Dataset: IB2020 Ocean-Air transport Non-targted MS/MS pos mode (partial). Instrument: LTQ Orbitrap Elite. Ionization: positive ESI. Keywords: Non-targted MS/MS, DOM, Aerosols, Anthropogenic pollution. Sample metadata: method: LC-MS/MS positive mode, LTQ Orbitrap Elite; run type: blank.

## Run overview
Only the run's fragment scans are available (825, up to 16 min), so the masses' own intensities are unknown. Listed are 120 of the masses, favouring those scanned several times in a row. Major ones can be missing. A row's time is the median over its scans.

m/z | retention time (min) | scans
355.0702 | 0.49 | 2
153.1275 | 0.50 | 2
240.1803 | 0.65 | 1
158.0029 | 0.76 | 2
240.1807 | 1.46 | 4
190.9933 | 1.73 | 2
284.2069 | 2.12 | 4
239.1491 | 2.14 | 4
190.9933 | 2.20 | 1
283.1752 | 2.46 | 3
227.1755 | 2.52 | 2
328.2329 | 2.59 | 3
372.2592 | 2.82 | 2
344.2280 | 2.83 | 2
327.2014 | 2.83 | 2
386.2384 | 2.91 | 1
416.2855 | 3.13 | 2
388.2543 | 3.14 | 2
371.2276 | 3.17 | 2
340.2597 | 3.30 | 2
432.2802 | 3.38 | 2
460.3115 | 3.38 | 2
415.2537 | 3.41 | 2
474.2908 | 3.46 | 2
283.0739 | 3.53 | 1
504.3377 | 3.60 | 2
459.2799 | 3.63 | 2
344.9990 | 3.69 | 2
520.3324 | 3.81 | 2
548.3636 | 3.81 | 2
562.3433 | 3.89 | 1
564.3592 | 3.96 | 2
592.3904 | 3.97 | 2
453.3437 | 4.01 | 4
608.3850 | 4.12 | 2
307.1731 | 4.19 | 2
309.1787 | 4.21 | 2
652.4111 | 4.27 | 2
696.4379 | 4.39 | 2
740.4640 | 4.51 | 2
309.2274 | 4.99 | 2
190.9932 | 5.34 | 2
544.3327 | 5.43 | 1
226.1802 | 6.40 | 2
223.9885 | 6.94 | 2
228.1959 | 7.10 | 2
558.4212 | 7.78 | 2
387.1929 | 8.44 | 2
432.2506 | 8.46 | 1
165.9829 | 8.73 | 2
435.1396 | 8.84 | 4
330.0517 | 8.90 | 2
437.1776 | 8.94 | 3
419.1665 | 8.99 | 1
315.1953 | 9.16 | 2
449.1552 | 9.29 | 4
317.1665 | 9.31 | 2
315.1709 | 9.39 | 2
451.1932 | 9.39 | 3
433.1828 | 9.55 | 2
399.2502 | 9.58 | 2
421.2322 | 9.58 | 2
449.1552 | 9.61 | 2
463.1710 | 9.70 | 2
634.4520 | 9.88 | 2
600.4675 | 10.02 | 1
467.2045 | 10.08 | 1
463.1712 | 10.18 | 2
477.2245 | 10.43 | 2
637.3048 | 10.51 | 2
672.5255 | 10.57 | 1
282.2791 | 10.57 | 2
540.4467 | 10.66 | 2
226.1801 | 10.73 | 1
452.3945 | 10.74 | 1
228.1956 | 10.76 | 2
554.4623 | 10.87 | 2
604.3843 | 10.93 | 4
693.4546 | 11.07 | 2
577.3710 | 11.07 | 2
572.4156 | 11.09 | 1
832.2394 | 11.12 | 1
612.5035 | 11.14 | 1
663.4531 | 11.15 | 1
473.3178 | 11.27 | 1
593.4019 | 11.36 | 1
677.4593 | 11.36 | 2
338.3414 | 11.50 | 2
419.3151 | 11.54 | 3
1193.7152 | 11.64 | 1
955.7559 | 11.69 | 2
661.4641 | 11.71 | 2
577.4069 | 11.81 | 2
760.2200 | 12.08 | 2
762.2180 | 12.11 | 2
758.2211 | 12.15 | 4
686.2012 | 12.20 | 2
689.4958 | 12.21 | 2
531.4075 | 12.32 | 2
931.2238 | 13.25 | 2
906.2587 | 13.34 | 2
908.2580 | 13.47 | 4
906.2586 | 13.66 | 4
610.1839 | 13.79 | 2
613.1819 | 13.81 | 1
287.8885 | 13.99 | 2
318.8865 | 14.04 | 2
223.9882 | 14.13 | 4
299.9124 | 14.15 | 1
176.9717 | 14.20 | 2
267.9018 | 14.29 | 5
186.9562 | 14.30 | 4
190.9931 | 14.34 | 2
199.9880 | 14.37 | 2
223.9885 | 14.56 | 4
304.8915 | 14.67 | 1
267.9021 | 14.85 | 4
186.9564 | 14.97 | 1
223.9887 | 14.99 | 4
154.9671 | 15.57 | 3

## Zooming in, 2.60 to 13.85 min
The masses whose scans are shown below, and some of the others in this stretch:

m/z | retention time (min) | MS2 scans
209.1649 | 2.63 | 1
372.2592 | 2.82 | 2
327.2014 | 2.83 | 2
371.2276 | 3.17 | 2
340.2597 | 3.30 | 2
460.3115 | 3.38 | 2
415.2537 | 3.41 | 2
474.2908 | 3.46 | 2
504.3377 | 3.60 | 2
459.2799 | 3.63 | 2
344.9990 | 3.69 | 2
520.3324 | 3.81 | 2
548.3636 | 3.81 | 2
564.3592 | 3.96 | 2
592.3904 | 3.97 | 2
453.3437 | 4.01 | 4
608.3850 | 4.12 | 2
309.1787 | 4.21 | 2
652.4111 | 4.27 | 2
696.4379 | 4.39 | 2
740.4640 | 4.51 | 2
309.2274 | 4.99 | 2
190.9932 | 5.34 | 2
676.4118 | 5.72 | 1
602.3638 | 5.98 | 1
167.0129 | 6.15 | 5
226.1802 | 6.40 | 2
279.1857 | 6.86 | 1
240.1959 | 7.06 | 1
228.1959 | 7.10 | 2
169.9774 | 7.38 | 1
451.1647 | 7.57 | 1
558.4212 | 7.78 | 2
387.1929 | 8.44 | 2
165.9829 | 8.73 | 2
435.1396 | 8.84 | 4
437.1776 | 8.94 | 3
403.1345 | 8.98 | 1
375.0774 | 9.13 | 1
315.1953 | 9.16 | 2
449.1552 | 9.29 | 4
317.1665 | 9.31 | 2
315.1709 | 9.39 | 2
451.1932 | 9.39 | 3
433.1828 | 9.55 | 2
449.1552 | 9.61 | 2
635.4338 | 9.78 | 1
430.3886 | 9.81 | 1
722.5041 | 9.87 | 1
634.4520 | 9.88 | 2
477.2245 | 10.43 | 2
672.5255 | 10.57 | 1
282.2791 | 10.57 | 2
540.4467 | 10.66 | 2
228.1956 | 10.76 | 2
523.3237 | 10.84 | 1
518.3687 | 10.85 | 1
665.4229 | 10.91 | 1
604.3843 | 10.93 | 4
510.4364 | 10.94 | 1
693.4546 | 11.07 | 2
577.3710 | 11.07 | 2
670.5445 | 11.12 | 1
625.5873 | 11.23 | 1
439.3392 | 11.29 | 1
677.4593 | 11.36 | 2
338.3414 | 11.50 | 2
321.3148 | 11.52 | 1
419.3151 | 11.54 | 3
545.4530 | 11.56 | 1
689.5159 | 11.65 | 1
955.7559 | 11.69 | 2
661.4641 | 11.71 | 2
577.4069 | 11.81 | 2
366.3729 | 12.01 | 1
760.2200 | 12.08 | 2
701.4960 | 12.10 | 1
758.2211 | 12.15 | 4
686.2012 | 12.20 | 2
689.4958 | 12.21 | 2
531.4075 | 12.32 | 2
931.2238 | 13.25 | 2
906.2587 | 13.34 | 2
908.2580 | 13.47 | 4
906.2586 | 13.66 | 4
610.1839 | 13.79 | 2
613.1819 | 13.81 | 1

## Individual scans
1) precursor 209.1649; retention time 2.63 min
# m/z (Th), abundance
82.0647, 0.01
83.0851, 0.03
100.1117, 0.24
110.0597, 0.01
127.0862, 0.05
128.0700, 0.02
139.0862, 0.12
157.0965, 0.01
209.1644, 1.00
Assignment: Likely formula C12H20N2O ([M+H]+, ion C12H21N2O+).
Assigned peaks:
  m/z 83.0851 C6H11+
  m/z 100.1117 C6H14N+
  m/z 110.0597 C6H8NO+ (loss of C6H13N)
  m/z 127.0862 C6H11N2O+ (loss of C6H10)
  m/z 139.0862 C7H11N2O+ (loss of C5H10)
  m/z 209.1644 C12H21N2O+ (precursor)

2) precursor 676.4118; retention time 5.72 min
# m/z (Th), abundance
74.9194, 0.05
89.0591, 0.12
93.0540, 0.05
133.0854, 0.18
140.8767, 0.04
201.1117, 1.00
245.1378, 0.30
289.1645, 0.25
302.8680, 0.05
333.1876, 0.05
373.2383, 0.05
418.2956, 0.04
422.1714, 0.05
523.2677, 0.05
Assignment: Likely formula C30H58O15 ([M+NH4]+, ion C30H62NO15+).
Structure candidates for C30H58O15 [M+NH4]+, most likely first:
  O=C(O)CCCCCCC(=O)OCCOCCOCCOCCOCCOCCOCCOCCOCCOCCOCCO (in silico) 21%
  none of these 79%
Assigned peaks:
  m/z 89.0591 C4H9O2+
  m/z 93.0540 C3H9O3+
  m/z 133.0854 C6H13O3+
  m/z 201.1117 C10H17O4+
  m/z 245.1378 C12H21O5+
  m/z 289.1645 C14H25O6+

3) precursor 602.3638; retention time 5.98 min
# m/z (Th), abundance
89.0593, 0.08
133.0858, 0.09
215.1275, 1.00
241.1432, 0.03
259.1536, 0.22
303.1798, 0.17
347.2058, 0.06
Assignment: Formula: undetermined. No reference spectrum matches.

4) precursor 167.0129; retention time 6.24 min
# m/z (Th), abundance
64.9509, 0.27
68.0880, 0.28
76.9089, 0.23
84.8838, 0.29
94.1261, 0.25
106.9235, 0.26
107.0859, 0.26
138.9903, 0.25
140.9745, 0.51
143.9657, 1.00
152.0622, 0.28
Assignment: Likely inorganic or metal-containing ion. This scan alone may not settle the call.

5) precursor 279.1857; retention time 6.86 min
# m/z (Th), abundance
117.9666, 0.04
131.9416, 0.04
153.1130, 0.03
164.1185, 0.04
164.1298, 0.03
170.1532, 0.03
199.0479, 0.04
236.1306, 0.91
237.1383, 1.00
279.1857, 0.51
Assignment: Likely formula C19H22N2 ([M+H]+, ion C19H23N2+).
Assigned peaks:
  m/z 236.1306 C16H16N2+•
  m/z 237.1383 C16H17N2+ (loss of C3H6)
  m/z 279.1857 C19H23N2+ (precursor)

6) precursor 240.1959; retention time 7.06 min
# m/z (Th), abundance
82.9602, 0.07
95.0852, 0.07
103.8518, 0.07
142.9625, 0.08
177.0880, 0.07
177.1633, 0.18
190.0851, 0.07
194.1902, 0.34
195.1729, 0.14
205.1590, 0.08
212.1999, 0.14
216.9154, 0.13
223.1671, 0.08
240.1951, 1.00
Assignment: Composition C14H26NO2+; not identified further.
Assigned peaks:
  m/z 95.0852 C7H11+
  m/z 177.1633 C13H21+ (loss of CH5NO2)
  m/z 194.1902 C13H24N+ (loss of CH2O2)
  m/z 195.1729 C13H23O+ (loss of CH3NO)
  m/z 205.1590 C14H21O+ (loss of H2O + NH3)
  m/z 212.1999 C13H26NO+ (loss of CO)
  m/z 240.1951 C14H26NO2+ (precursor)

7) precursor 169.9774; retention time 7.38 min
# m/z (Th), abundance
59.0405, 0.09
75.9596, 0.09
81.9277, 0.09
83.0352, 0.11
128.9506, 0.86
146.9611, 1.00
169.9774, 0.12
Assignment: Likely inorganic or metal-containing ion.

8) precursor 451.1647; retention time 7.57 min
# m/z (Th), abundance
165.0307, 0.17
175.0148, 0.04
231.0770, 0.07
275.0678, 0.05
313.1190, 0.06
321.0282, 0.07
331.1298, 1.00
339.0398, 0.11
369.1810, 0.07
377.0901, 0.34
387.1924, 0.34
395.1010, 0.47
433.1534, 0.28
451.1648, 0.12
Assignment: Neutral losses: H2O to 433.1534, C4H8 to 395.1010. Tentative formulas, best first: C25H29ClNaO4+, score 0.09. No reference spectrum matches.

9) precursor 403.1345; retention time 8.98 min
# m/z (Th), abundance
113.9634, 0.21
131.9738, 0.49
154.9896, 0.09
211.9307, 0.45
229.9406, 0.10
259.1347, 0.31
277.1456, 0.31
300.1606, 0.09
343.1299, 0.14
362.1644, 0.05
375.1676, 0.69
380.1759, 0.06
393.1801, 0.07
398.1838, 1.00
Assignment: Reads as iron adduct ion (FeC16H31N2O4S+).

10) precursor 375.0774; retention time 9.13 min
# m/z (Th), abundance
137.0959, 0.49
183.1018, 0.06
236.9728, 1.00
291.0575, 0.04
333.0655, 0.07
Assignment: Tentative formulas, best first: C19H16N2NaO3S+, score 0.17. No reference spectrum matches.

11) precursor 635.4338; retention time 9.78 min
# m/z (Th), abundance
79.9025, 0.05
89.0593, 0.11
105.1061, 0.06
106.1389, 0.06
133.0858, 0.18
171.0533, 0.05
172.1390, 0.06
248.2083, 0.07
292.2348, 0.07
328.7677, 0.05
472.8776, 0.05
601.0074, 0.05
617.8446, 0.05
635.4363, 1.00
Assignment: Formula: undetermined. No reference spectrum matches.

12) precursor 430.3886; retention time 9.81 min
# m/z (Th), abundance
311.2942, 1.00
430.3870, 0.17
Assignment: Composition C25H52NO4+; not identified further.
Assigned peaks:
  m/z 311.2942 C20H39O2+
  m/z 430.3870 C25H52NO4+ (precursor)

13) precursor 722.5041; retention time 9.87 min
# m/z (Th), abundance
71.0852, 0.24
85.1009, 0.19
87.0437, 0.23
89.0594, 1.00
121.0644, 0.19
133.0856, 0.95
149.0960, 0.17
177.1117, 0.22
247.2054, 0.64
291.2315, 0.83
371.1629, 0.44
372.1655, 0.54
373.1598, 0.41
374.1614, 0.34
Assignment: Composition C37H72NO12+; not identified further. Likely class: Phenol ethers.
Assigned peaks:
  m/z 71.0852 C5H11+
  m/z 85.1009 C6H13+
  m/z 87.0437 C4H7O2+
  m/z 89.0594 C4H9O2+
  m/z 121.0644 C8H9O+
  m/z 133.0856 C6H13O3+
  m/z 149.0960 C10H13O+
  m/z 177.1117 C8H17O4+
  m/z 247.2054 C17H27O+
  m/z 291.2315 C19H31O2+
  m/z 372.1655 C17H26NO8+

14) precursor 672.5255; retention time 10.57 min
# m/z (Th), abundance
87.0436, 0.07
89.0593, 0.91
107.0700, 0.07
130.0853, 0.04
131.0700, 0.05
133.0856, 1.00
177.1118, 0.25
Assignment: Likely formula C34H70O11 ([M+NH4]+, ion C34H74NO11+). Likely class: Organooxygen compounds.
Structure candidates for C34H70O11 [M+NH4]+, most likely first:
  CCCCCCCCCCCCCCOCCOCCOCCOCCOCCOCCOCCOCCOCCOCCO 28%
  CCCCCCCCCCCCC(C)OCCOCCOCCOCCOCCOCCOCCOCCOCCOCCO (in silico) 5%
  none of these 67%
Assigned peaks:
  m/z 87.0436 C4H7O2+
  m/z 89.0593 C4H9O2+
  m/z 107.0700 C4H11O3+
  m/z 131.0700 C6H11O3+
  m/z 133.0856 C6H13O3+
  m/z 177.1118 C8H17O4+

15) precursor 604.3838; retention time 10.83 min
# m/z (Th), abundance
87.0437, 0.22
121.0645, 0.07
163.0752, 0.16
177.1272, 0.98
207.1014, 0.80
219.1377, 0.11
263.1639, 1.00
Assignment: Likely Cc1cc(CCC(=O)OCCOCCOCCOC(=O)CCc2cc(C)c(O)c(C(C)(C)C)c2)cc(C(C)(C)C)c1O (C34H50O8, [M+NH4]+). Likely class: Benzene and substituted derivatives.
Structure candidates for C34H50O8 [M+NH4]+, most likely first:
  Cc1cc(CCC(=O)OCCOCCOCCOC(=O)CCc2cc(C)c(O)c(C(C)(C)C)c2)cc(C(C)(C)C)c1O 85%
  none of these 15%
Assigned peaks:
  m/z 87.0437 C4H7O2+
  m/z 121.0645 C8H9O+
  m/z 163.0752 C10H11O2+
  m/z 177.1272 C12H17O+ from *Cc1cc(C)c(O)c(C(C)(C)C)c1
  m/z 207.1014 C12H15O3+
  m/z 219.1377 C14H19O2+ from *C(=O)CCc1cc(C)c(O)c(C(C)(C)C)c1
  m/z 263.1639 C16H23O3+ from *CCOC(=O)CCc1cc(C)c(O)c(C(C)(C)C)c1

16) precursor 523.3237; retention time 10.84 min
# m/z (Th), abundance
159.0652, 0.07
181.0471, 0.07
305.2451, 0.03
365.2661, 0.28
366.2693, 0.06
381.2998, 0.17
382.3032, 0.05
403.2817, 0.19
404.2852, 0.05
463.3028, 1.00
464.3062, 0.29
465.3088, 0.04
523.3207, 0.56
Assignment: [M+Na]+ of C27H48O8; a weak lead is 2,3-diacetyloxypropyl 12-acetyloxyoctadecanoate, CCCCCCC(CCCCCCCCCCC(=O)OCC(COC(C)=O)OC(C)=O)OC(C)=O or something close to it.
Structure candidates for C27H48O8 [M+Na]+, most likely first:
  2,3-diacetyloxypropyl 12-acetyloxyoctadecanoate, CCCCCCC(CCCCCCCCCCC(=O)OCC(COC(C)=O)OC(C)=O)OC(C)=O 37%
  1,3-diacetyloxypropan-2-yl 12-acetyloxyoctadecanoate, CCCCCCC(CCCCCCCCCCC(=O)OC(COC(C)=O)COC(C)=O)OC(C)=O 7%
  CCCCCCCC(CCCCCCCCCC(=O)OCC(COC(C)=O)OC(C)=O)OC(C)=O 6%
  2,3-diacetyloxypropyl 3-acetyloxyoctadecanoate, CCCCCCCCCCCCCCCC(CC(=O)OCC(COC(C)=O)OC(C)=O)OC(C)=O 3%
  none of these 47%
Assigned peaks:
  m/z 159.0652 C7H11O4+
  m/z 181.0471 C7H10NaO4+
  m/z 365.2661 C20H38NaO4+
  m/z 381.2998 C23H41O4+
  m/z 463.3028 C25H44NaO6+ (loss of C2H4O2)
  m/z 523.3207 C27H48NaO8+ (precursor)

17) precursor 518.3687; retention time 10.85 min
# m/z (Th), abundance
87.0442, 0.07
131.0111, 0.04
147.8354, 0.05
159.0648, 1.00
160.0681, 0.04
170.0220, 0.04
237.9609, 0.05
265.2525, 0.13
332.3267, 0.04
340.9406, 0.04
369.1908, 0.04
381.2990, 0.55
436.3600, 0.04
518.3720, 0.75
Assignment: Elutes with scan 16, and the two masses fit one molecule, C27H48O8, as [M+Na]+ there and [M+NH4]+ here. So this ion is probably C27H52NO8+.
Structure candidates for C27H48O8 [M+NH4]+, most likely first:
  2,3-diacetyloxypropyl 12-acetyloxyoctadecanoate, CCCCCCC(CCCCCCCCCCC(=O)OCC(COC(C)=O)OC(C)=O)OC(C)=O 45%
  1,3-diacetyloxypropan-2-yl 12-acetyloxyoctadecanoate, CCCCCCC(CCCCCCCCCCC(=O)OC(COC(C)=O)COC(C)=O)OC(C)=O 7%
  CCCCCCCC(CCCCCCCCCC(=O)OCC(COC(C)=O)OC(C)=O)OC(C)=O 6%
  2,3-diacetyloxypropyl 9-acetyloxyoctadecanoate, CCCCCCCCCC(CCCCCCCC(=O)OCC(COC(C)=O)OC(C)=O)OC(C)=O 4%
  1,3-diacetyloxypropan-2-yl 10-acetyloxyoctadecanoate, CCCCCCCCC(CCCCCCCCC(=O)OC(COC(C)=O)COC(C)=O)OC(C)=O 3%
  none of these 35%
Assigned peaks:
  m/z 87.0442 C4H7O2+
  m/z 159.0648 C7H11O4+
  m/z 265.2525 C18H33O+
  m/z 381.2990 C23H41O4+
  m/z 518.3720 C27H52NO8+ (precursor)

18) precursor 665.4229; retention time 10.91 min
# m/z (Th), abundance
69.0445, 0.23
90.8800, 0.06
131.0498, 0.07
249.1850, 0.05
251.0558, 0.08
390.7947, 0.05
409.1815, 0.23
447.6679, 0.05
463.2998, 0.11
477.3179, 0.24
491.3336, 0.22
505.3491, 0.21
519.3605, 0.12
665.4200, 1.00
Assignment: Best ion formula, uncertain: C32H66KO11+. Another ion of the same compound would help confirm this.

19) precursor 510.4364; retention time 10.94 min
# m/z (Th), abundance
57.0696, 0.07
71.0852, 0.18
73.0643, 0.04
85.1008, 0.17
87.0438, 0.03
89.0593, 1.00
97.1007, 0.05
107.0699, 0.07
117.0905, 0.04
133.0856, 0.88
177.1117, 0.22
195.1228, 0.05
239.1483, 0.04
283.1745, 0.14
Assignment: Likely formula C27H56O7 ([M+NH4]+, ion C27H60NO7+). Likely class: Organooxygen compounds.
Structure candidates for C27H56O7 [M+NH4]+, most likely first:
  CCCCCCCCCCCCCCCOCCOCCOCCOCCOCCOCCO 50%
  none of these 50%
Assigned peaks:
  m/z 57.0696 C4H9+
  m/z 71.0852 C5H11+
  m/z 85.1008 C6H13+
  m/z 97.1007 C7H13+
  m/z 107.0699 C4H11O3+
  m/z 195.1228 C8H19O5+
  m/z 239.1483 C10H23O6+
  m/z 283.1745 C12H27O7+

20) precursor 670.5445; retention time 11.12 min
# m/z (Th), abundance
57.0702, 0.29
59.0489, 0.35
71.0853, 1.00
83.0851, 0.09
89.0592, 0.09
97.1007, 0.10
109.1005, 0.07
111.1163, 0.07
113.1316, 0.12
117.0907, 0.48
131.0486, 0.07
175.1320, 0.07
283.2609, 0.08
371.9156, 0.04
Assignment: Likely formula C35H72O10 ([M+NH4]+, ion C35H76NO10+).
Structure candidates for C35H72O10 [M+NH4]+, most likely first:
  CCCCCCCCOCC(C)OCC(C)OCC(C)OCC(C)OCC(C)OCC(C)OCC(C)OCC(C)OCC(C)O (in silico) 13%
  none of these 87%
Assigned peaks:
  m/z 57.0702 C4H9+
  m/z 59.0489 C3H7O+
  m/z 71.0853 C5H11+
  m/z 83.0851 C6H11+
  m/z 97.1007 C7H13+
  m/z 109.1005 C8H13+
  m/z 111.1163 C8H15+
  m/z 113.1316 C8H17+
  m/z 117.0907 C6H13O2+
  m/z 131.0486 C9H7O+
  m/z 175.1320 C9H19O3+

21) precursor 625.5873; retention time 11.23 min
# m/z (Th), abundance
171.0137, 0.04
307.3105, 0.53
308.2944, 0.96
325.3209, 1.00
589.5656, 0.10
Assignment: Composition C38H77N2O4+; not identified further. Likely class: Fatty Acyls.
Assigned peaks:
  m/z 307.3105 C20H39N2+
  m/z 308.2944 C20H38NO+
  m/z 325.3209 C20H41N2O+
  m/z 589.5656 C38H73N2O2+ (loss of 2 H2O)

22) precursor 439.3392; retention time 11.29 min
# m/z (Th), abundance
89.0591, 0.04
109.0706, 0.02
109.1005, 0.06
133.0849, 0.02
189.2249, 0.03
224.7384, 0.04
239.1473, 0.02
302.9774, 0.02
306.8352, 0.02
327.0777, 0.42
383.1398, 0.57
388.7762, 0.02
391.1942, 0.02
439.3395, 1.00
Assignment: Formula: undetermined. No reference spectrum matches.

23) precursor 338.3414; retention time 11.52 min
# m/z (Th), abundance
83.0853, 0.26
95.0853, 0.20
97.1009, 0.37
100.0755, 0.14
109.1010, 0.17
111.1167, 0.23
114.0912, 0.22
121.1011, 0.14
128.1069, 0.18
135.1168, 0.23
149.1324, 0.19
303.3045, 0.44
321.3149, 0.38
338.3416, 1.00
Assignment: FA 22:1 amide, C22H43NO, [M+H]+ (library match). Compound class: fatty acid amide.
Assigned peaks:
  m/z 83.0853 C6H11+
  m/z 95.0853 C7H11+
  m/z 97.1009 C7H13+
  m/z 100.0755 C5H10NO+
  m/z 109.1010 C8H13+
  m/z 111.1167 C8H15+
  m/z 114.0912 C6H12NO+
  m/z 121.1011 C9H13+
  m/z 128.1069 C7H14NO+
  m/z 135.1168 C10H15+
  m/z 149.1324 C11H17+
  m/z 303.3045 C22H39+ (loss of H2O + NH3)
  m/z 321.3149 C22H41O+ (loss of NH3)
  m/z 338.3416 C22H44NO+ (precursor)

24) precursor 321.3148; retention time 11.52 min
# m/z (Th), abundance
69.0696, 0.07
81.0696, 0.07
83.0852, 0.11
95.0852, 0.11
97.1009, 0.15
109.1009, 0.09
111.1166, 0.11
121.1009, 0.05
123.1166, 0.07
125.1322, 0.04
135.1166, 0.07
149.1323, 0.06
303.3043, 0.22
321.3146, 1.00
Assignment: Comes out with scan 23, and together they fit one molecule, C22H43NO, as [M+H]+ there and [M+H-NH3]+ here. So this ion is probably C22H41O+.
Assigned peaks:
  m/z 69.0696 C5H9+
  m/z 81.0696 C6H9+
  m/z 83.0852 C6H11+
  m/z 95.0852 C7H11+
  m/z 97.1009 C7H13+
  m/z 109.1009 C8H13+
  m/z 111.1166 C8H15+
  m/z 121.1009 C9H13+
  m/z 123.1166 C9H15+
  m/z 125.1322 C9H17+
  m/z 135.1166 C10H15+
  m/z 149.1323 C11H17+
  m/z 303.3043 C22H39+ (loss of H2O)
  m/z 321.3146 C22H41O+ (precursor)

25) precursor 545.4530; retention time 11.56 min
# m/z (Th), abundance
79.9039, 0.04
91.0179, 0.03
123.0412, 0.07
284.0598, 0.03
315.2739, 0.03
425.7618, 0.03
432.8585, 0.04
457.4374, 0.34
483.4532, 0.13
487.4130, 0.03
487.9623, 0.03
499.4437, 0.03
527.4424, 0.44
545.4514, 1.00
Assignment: Best ion formula, uncertain: C33H62NaO4+.
Assigned peaks:
  m/z 123.0412 C5H8NaO2+
  m/z 483.4532 C32H60NaO+ (loss of CH2O3)
  m/z 527.4424 C33H60NaO3+ (loss of H2O)
  m/z 545.4514 C33H62NaO4+ (precursor)

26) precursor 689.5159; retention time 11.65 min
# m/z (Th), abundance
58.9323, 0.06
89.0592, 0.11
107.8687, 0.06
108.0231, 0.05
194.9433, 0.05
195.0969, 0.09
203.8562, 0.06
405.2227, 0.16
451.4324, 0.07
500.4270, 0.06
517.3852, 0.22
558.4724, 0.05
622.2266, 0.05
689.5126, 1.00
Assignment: Best ion formula, uncertain: C36H74NaO10+. Another ion of the same compound would help confirm this.

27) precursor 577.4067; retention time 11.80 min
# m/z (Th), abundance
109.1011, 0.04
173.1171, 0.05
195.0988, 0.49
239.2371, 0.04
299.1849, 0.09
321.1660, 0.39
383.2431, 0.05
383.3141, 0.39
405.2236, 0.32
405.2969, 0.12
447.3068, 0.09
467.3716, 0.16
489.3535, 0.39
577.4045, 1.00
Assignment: Likely formula C32H58O7 ([M+Na]+, ion C32H58NaO7+). Likely class: Glycerolipids.
Assigned peaks:
  m/z 109.1011 C8H13+
  m/z 173.1171 C9H17O3+
  m/z 195.0988 C9H16NaO3+
  m/z 239.2371 C16H31O+
  m/z 299.1849 C16H27O5+
  m/z 321.1660 C16H26NaO5+
  m/z 383.2431 C21H35O6+
  m/z 383.3141 C23H43O4+
  m/z 405.2236 C21H34NaO6+
  m/z 405.2969 C23H42NaO4+
  m/z 447.3068 C25H44NaO5+
  m/z 467.3716 C28H51O5+
  m/z 489.3535 C28H50NaO5+ (loss of C4H8O2)
  m/z 577.4045 C32H58NaO7+ (precursor)

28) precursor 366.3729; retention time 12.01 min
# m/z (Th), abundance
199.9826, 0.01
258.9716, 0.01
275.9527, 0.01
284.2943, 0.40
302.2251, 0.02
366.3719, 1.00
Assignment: Composition C24H48NO+; not identified further.
Structure candidates for C24H47NO [M+H]+, most likely first:
  N-cyclohexyloctadecanamide, CCCCCCCCCCCCCCCCCC(=O)NC1CCCCC1 11%
  N-(3-ethylcyclobutyl)octadecanamide, CCCCCCCCCCCCCCCCCC(=O)NC1CC(CC)C1 3%
  none of these 86%
Assigned peaks:
  m/z 284.2943 C18H38NO+ (loss of C6H10)
  m/z 366.3719 C24H48NO+ (precursor)

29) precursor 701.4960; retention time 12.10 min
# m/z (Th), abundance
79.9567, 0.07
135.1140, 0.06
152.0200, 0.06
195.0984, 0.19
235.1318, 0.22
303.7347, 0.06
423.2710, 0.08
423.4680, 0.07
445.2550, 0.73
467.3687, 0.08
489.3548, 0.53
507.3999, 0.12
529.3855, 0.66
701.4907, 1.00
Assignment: Likely formula C40H70O8 ([M+Na]+, ion C40H70NaO8+). Likely class: Glycerolipids.
Assigned peaks:
  m/z 195.0984 C9H16NaO3+
  m/z 235.1318 C14H19O3+
  m/z 423.2710 C22H40NaO6+
  m/z 445.2550 C24H38NaO6+
  m/z 467.3687 C26H52NaO5+
  m/z 507.3999 C29H56NaO5+
  m/z 701.4907 C40H70NaO8+ (precursor)

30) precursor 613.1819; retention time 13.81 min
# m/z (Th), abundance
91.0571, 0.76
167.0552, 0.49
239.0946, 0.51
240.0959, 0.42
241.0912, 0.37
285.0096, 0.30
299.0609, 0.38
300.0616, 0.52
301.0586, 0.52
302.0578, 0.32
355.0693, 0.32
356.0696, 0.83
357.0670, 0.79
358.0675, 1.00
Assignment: Formula: undetermined. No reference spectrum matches.

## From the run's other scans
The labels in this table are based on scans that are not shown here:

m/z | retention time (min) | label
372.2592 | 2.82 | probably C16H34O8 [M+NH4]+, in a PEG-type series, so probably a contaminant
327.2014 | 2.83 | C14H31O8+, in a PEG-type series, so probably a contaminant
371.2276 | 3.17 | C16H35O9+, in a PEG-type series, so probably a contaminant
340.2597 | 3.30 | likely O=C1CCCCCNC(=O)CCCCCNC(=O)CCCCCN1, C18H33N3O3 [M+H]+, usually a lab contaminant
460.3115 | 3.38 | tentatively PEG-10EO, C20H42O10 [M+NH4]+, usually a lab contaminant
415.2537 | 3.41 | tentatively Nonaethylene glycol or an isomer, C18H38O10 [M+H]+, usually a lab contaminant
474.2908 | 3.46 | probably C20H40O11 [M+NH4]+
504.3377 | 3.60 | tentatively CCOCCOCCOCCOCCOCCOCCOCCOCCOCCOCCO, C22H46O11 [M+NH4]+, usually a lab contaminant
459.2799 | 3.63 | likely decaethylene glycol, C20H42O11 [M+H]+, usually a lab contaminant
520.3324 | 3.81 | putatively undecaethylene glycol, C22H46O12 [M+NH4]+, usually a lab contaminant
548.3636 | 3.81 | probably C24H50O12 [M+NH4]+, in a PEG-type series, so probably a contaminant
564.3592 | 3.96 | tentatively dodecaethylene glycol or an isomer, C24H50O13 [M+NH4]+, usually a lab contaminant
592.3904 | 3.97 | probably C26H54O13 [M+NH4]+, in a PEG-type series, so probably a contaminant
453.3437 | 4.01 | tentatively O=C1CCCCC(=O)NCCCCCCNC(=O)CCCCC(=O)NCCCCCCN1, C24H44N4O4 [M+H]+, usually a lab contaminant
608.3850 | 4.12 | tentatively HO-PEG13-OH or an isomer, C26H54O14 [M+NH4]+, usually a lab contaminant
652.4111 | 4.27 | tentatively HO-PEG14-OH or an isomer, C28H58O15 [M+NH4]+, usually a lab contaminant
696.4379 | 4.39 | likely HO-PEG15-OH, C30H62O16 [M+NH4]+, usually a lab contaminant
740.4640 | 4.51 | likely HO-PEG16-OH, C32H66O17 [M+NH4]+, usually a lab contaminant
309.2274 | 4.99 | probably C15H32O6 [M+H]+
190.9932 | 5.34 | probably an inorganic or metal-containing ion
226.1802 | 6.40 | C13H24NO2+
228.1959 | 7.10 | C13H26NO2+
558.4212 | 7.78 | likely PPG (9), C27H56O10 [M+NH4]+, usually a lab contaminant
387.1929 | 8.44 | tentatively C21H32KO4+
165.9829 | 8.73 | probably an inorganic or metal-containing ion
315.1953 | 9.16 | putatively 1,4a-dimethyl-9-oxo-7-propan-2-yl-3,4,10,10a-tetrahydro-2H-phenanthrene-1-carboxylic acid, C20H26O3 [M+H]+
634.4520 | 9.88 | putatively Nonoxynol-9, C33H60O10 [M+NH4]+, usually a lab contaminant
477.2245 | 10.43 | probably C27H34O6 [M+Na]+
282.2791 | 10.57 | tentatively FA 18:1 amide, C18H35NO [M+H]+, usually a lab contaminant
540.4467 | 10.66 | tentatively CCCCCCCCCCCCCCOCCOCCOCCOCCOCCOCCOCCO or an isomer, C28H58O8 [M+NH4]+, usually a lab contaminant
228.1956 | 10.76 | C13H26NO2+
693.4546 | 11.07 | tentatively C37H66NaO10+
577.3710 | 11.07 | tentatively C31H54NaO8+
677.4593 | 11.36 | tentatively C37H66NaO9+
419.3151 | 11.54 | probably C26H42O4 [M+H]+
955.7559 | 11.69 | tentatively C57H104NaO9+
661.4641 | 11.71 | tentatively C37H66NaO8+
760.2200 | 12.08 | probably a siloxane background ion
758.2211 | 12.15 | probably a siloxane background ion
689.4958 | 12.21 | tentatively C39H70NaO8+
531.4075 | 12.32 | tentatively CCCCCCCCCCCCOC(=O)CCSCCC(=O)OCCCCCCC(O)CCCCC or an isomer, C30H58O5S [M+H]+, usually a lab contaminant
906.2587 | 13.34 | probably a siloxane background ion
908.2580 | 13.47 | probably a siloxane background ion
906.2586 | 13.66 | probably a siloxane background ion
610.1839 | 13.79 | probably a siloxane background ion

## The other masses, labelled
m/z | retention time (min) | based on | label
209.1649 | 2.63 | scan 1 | probably C12H20N2O [M+H]+
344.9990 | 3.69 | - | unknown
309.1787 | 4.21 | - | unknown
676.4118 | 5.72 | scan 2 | probably C30H58O15 [M+NH4]+
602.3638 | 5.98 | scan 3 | unknown
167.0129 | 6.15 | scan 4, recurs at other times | probably an inorganic or metal-containing ion (perhaps background, or a peak's tail)
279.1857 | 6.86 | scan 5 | probably C19H22N2 [M+H]+
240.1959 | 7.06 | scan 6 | C14H26NO2+
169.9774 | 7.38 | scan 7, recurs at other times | probably an inorganic or metal-containing ion (perhaps background, or a peak's tail)
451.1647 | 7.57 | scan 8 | unknown
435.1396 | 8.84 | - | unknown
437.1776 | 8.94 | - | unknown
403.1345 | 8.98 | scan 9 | probably an iron adduct ion
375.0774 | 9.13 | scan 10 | unknown
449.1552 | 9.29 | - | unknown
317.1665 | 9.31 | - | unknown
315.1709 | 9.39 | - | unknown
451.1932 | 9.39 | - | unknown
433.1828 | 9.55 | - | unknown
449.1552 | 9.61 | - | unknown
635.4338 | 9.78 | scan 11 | unknown
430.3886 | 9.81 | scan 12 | C25H52NO4+
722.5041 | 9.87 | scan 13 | C37H72NO12+
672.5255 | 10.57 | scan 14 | probably C34H70O11 [M+NH4]+
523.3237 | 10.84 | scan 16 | tentatively 2,3-diacetyloxypropyl 12-acetyloxyoctadecanoate or an isomer, C27H48O8 [M+Na]+
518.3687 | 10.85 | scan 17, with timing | probably [M+NH4]+ of the molecule that gives 523.3237 (C27H48O8)
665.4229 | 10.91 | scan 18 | tentatively C32H66KO11+
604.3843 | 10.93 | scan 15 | likely Cc1cc(CCC(=O)OCCOCCOCCOC(=O)CCc2cc(C)c(O)c(C(C)(C)C)c2)cc(C(C)(C)C)c1O, C34H50O8 [M+NH4]+, usually a lab contaminant
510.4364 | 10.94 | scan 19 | probably C27H56O7 [M+NH4]+, in a PEG-type series, so probably a contaminant
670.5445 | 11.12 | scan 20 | probably C35H72O10 [M+NH4]+
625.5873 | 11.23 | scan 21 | C38H77N2O4+
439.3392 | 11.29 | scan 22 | unknown
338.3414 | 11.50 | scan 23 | putatively FA 22:1 amide, C22H43NO [M+H]+, usually a lab contaminant
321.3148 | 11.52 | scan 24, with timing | probably [M+H-NH3]+ of the molecule that gives 338.3414 (putatively FA 22:1 amide), usually a lab contaminant
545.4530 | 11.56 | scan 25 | tentatively C33H62NaO4+
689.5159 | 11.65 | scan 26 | tentatively C36H74NaO10+
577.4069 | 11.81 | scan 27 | probably C32H58O7 [M+Na]+
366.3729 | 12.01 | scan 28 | C24H48NO+
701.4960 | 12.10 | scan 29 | probably C40H70O8 [M+Na]+
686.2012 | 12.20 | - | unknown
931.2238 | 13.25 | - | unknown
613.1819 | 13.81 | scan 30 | unknown

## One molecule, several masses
- At 10.84 min, 2 masses probably come from one molecule, tentatively 2,3-diacetyloxypropyl 12-acetyloxyoctadecanoate or an isomer (C27H48O8): 523.3237 [M+Na]+ and 518.3687 [M+NH4]+.
- At 11.50 min, 2 masses probably come from one molecule, putatively FA 22:1 amide (C22H43NO), usually a lab contaminant: 338.3414 [M+H]+ and 321.3148 [M+H-NH3]+.